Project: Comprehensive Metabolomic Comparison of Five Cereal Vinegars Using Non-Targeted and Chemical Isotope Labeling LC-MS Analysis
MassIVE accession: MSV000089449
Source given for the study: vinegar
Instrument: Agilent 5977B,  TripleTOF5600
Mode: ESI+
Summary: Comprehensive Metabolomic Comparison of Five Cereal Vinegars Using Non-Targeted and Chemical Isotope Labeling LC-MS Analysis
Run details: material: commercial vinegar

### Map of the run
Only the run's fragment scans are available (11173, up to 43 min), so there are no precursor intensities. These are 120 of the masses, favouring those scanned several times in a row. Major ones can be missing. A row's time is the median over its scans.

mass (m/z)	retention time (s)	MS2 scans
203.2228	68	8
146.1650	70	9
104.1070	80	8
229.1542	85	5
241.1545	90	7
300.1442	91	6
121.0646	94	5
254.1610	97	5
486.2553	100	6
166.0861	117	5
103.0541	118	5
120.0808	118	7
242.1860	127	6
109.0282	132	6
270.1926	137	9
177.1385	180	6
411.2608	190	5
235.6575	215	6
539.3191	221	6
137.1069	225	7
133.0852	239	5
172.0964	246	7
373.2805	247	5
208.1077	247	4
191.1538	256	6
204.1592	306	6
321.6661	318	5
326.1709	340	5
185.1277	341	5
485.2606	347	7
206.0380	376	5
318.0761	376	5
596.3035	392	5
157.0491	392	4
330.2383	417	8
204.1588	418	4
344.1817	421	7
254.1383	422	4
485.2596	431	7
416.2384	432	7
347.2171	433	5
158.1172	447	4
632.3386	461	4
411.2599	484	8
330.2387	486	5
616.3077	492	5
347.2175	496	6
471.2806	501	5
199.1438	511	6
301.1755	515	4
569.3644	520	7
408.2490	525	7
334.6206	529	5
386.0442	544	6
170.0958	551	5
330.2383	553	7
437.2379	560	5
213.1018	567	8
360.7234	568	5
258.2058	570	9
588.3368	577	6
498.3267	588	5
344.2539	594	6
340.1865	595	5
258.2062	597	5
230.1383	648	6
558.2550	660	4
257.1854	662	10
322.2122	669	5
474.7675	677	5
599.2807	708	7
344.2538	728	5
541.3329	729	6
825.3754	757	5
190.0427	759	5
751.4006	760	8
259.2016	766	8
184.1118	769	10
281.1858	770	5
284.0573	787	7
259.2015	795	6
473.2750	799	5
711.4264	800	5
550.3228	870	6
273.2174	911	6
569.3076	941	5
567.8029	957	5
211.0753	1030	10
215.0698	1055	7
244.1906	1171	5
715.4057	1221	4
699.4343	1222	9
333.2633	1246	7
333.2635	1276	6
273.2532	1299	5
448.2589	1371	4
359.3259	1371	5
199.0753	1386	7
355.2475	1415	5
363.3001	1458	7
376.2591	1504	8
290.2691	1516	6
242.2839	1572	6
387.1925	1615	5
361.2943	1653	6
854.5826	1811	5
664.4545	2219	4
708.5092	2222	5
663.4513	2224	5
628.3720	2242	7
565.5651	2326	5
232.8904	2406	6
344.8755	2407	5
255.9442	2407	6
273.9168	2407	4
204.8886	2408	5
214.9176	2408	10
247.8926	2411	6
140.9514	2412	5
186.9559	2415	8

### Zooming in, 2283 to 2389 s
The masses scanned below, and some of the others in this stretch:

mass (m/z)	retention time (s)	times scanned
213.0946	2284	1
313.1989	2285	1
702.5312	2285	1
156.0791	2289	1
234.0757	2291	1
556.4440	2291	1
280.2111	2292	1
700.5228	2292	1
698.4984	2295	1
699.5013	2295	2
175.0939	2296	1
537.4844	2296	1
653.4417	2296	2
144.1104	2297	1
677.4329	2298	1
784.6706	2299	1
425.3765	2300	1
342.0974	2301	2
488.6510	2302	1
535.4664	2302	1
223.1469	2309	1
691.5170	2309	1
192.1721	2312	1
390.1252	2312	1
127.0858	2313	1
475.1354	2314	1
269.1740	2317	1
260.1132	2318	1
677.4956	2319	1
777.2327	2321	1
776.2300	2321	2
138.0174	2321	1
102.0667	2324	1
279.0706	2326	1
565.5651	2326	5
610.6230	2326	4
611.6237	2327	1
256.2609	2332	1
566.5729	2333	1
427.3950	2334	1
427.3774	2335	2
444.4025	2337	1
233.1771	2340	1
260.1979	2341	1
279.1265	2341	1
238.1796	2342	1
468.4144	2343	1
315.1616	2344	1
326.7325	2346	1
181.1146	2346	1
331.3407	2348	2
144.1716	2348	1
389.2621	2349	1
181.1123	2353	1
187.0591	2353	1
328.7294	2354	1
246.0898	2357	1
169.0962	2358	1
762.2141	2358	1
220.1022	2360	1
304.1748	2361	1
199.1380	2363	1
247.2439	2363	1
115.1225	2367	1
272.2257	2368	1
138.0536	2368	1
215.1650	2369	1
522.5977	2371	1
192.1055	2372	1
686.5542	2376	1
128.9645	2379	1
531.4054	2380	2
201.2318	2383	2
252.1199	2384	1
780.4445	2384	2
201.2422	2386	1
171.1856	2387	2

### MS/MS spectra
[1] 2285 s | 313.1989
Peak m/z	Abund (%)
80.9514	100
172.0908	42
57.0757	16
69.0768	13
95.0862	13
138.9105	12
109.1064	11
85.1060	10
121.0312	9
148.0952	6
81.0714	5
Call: Best ion formula, uncertain: C17H29O5+. The call may need more than this one scan.

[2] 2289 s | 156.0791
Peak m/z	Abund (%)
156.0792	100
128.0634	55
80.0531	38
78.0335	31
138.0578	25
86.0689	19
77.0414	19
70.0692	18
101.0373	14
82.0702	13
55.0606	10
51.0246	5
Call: Precursor loses C6H6 to 78.0335. Low-mass fragments fit 78.0335 C5H4N+.

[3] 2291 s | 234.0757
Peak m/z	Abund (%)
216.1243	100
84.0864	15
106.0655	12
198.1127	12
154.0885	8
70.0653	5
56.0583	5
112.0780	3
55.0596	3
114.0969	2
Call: Low-mass fragments fit 106.0655 C7H8N+, 70.0653 C4H8N+.

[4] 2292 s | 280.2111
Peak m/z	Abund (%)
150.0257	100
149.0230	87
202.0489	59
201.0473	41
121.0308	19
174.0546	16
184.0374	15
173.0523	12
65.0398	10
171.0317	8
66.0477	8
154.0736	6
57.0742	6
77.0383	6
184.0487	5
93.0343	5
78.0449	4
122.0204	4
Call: Low-mass fragments fit 77.0383 C6H5+, 65.0398 C5H5+.

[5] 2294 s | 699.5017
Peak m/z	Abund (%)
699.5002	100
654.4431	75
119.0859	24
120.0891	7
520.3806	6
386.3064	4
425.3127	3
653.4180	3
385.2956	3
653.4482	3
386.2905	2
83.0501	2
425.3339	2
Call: Precursor loses C2H7N to 654.4431. Low-mass fragments fit 119.0859 C9H11+.

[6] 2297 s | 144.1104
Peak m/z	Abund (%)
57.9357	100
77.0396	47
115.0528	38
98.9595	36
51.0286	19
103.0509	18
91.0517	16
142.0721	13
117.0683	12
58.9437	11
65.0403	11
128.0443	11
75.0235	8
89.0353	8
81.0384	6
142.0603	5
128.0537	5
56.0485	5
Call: No annotation.

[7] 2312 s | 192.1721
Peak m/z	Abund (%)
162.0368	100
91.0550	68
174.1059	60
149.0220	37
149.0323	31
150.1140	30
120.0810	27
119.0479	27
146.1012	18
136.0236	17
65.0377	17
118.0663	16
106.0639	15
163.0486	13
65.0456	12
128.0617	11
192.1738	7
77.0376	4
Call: Not annotated.

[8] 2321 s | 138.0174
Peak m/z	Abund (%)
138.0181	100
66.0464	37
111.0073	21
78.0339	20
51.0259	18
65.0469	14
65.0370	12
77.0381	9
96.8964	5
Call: Precursor loses HCN to 111.0073. Low-mass fragments fit 111.0073 C5H3O3+, 78.0339 C5H4N+.

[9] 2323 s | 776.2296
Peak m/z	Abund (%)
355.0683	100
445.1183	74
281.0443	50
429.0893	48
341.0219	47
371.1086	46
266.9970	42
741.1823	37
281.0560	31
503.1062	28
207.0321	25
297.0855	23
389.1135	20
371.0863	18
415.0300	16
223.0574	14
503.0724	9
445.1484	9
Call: Reads as siloxane background ion. Estimated probability 0.95.

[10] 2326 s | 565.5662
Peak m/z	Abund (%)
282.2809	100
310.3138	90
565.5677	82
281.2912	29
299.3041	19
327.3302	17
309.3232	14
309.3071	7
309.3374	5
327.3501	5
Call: Best ion formula, uncertain: C36H73N2O2+. The call may need more than this one scan.

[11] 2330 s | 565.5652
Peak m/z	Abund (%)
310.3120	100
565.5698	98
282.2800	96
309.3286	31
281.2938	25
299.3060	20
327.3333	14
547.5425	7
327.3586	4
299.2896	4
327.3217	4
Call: [M+H]+ of C36H72N2O2; probably N-[2-(hexadecanoylamino)ethyl]octadecanamide, CCCCCCCCCCCCCCCCCC(=O)NCCNC(=O)CCCCCCCCCCCCCCC or a near isomer. Estimated probability 0.73. Class: Fatty Acyls.
Assigned peaks: 281.2938 C18H37N2+; 282.2800 C18H36NO+; 299.3060 C18H39N2O+; 309.3286 C20H41N2+; 310.3120 C20H40NO+; 565.5698 precursor

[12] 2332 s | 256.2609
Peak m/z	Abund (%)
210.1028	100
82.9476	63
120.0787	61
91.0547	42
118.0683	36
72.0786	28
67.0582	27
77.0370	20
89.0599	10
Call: No annotation.

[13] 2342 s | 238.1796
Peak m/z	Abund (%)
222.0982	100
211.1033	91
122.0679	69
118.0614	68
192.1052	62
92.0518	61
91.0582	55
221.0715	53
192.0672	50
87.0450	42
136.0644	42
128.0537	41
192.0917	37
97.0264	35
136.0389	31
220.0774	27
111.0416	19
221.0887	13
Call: Best ion formula, uncertain: C14H24NO2+. Some main peaks are unassigned, so the spectrum may be mixed.

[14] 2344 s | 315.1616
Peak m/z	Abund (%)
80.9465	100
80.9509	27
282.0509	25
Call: Best ion formula, uncertain: C19H24ClN2+.

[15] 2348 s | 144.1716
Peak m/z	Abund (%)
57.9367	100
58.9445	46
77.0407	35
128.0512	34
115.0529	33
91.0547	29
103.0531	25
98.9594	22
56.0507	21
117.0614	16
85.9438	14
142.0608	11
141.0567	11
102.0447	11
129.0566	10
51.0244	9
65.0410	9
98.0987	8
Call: Unassigned.

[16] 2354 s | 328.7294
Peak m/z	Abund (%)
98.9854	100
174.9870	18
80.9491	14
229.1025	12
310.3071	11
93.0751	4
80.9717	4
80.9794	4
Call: Reads as inorganic or metal-containing ion. Estimated probability 0.80.

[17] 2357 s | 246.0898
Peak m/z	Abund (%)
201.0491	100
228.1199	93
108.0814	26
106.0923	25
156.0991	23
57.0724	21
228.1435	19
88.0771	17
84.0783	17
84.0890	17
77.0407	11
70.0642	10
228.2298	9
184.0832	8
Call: Low-mass fragments fit 108.0814 C7H10N+, 70.0642 C4H8N+.

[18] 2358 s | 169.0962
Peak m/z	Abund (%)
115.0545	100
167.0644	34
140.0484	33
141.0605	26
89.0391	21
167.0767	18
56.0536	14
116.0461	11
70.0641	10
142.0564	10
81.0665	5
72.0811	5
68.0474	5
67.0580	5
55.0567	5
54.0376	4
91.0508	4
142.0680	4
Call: Best ion formula, uncertain: C8H13N2O2+. The call may need more than this one scan.

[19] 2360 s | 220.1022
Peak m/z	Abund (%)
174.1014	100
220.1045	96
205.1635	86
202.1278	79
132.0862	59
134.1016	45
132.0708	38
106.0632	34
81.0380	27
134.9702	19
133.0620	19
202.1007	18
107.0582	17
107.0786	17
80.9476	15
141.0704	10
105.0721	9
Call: Precursor loses C3H2O3 to 134.1016.

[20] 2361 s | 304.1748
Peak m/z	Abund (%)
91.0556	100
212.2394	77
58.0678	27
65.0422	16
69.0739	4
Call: Best ion formula, uncertain: C14H26NO6+. The call may need more than this one scan.

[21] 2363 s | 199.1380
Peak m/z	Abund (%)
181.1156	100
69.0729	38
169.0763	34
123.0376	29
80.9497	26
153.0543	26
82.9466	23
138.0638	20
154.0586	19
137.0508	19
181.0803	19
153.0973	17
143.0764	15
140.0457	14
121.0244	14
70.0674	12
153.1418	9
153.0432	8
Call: Precursor loses C2H6O to 153.0973, C4H8 to 143.0764.

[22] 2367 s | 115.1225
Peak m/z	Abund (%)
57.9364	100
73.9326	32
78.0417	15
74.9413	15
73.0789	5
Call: Ion C6H15N2+, likely [M+H]+ of C6H14N2; structure open. Some main peaks are unassigned, so the spectrum may be mixed.

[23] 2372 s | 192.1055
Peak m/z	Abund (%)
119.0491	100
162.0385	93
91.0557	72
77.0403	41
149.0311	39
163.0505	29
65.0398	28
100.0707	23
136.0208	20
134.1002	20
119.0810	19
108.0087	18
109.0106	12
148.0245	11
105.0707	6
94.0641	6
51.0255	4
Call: Not annotated.

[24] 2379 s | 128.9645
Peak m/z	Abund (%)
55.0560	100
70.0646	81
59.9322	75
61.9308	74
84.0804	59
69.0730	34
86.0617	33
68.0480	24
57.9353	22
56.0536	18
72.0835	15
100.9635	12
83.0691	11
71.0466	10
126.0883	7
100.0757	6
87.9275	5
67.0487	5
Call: Unknown.

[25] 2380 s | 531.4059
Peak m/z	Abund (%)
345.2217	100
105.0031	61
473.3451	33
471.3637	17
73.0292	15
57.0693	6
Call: Best ion formula, uncertain: C30H59O5S+. This scan alone may not settle the call.

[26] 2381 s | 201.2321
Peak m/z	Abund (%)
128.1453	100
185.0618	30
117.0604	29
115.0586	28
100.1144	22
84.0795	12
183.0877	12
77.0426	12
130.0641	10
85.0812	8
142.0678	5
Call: Best ion formula, uncertain: C12H29N2+. This scan alone may not settle the call. Some main peaks are unassigned, so the spectrum may be mixed.

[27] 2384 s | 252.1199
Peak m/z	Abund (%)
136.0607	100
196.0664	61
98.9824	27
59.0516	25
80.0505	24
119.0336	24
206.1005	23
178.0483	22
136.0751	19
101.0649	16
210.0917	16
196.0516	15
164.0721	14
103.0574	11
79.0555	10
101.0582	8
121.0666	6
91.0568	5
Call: Low-mass fragments fit 80.0505 C5H6N+, 79.0555 C6H7+.

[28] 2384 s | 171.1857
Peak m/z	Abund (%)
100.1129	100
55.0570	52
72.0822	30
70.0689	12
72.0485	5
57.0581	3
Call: Ion C10H23N2+, likely [M+H]+ of C10H22N2; structure open. Estimated probability 0.88.
Assigned peaks: 100.1129 C6H14N+

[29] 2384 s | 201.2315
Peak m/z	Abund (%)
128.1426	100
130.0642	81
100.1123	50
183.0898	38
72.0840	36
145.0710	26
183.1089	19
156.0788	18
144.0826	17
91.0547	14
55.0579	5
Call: Ion C12H29N2+, likely [M+H]+ of C12H28N2; structure open. Some main peaks are unassigned, so the spectrum may be mixed.

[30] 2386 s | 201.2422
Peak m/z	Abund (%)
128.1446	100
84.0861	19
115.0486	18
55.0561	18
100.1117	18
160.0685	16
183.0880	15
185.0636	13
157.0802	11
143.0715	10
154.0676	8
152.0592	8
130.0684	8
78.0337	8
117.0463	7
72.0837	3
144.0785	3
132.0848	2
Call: Unknown.

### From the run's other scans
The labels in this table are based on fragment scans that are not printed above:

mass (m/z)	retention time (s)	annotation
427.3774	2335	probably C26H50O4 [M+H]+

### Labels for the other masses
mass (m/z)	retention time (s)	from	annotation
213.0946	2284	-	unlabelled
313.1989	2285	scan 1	tentatively C17H29O5+
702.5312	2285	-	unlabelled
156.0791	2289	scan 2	unlabelled
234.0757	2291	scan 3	unlabelled
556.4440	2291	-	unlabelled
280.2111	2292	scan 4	unlabelled
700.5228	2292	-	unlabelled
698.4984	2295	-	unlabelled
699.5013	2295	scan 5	unlabelled
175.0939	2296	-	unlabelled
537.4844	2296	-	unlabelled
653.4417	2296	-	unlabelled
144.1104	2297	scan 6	unlabelled
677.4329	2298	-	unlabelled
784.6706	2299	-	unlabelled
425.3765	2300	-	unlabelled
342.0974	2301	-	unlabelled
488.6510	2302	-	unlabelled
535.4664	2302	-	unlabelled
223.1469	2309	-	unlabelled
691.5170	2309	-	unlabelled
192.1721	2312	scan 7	unlabelled
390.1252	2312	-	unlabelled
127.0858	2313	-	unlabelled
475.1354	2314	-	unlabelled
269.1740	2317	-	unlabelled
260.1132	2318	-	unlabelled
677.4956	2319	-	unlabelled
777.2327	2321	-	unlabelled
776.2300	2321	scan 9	probably a siloxane background ion
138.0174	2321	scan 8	unlabelled
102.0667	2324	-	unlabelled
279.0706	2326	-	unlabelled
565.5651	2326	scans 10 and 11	likely N-[2-(hexadecanoylamino)ethyl]octadecanamide or an isomer, C36H72N2O2 [M+H]+, usually a lab contaminant
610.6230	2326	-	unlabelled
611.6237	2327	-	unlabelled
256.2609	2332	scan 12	unlabelled
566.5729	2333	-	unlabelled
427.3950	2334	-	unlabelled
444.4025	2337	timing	probably [M+NH4]+ of the molecule that gives 427.3774 (C26H50O4)
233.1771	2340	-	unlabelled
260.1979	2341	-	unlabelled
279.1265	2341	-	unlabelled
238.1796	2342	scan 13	tentatively C14H24NO2+ (the spectrum may be mixed)
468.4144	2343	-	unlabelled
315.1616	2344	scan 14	tentatively C19H24ClN2+
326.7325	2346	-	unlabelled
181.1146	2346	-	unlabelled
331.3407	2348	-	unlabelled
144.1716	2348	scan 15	unlabelled
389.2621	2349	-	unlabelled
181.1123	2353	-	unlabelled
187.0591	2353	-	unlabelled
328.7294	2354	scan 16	probably an inorganic or metal-containing ion
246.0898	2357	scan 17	unlabelled
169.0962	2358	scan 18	tentatively C8H13N2O2+
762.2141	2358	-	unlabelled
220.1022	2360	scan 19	unlabelled
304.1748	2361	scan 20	tentatively C14H26NO6+
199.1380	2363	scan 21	unlabelled
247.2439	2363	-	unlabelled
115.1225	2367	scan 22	probably C6H14N2 [M+H]+ (the spectrum may be mixed)
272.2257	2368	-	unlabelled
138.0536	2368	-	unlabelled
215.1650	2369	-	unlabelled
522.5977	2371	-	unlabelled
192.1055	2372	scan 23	unlabelled
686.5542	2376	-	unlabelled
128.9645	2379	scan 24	unlabelled
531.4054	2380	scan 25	tentatively C30H59O5S+
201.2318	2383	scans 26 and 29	probably C12H28N2 [M+H]+ (the spectrum may be mixed)
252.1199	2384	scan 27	unlabelled
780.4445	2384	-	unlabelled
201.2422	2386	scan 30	unlabelled
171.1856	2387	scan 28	probably C10H22N2 [M+H]+

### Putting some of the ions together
- At 2335 s, 2 masses probably come from one molecule, C26H50O4: 427.3774 [M+H]+ and 444.4025 [M+NH4]+.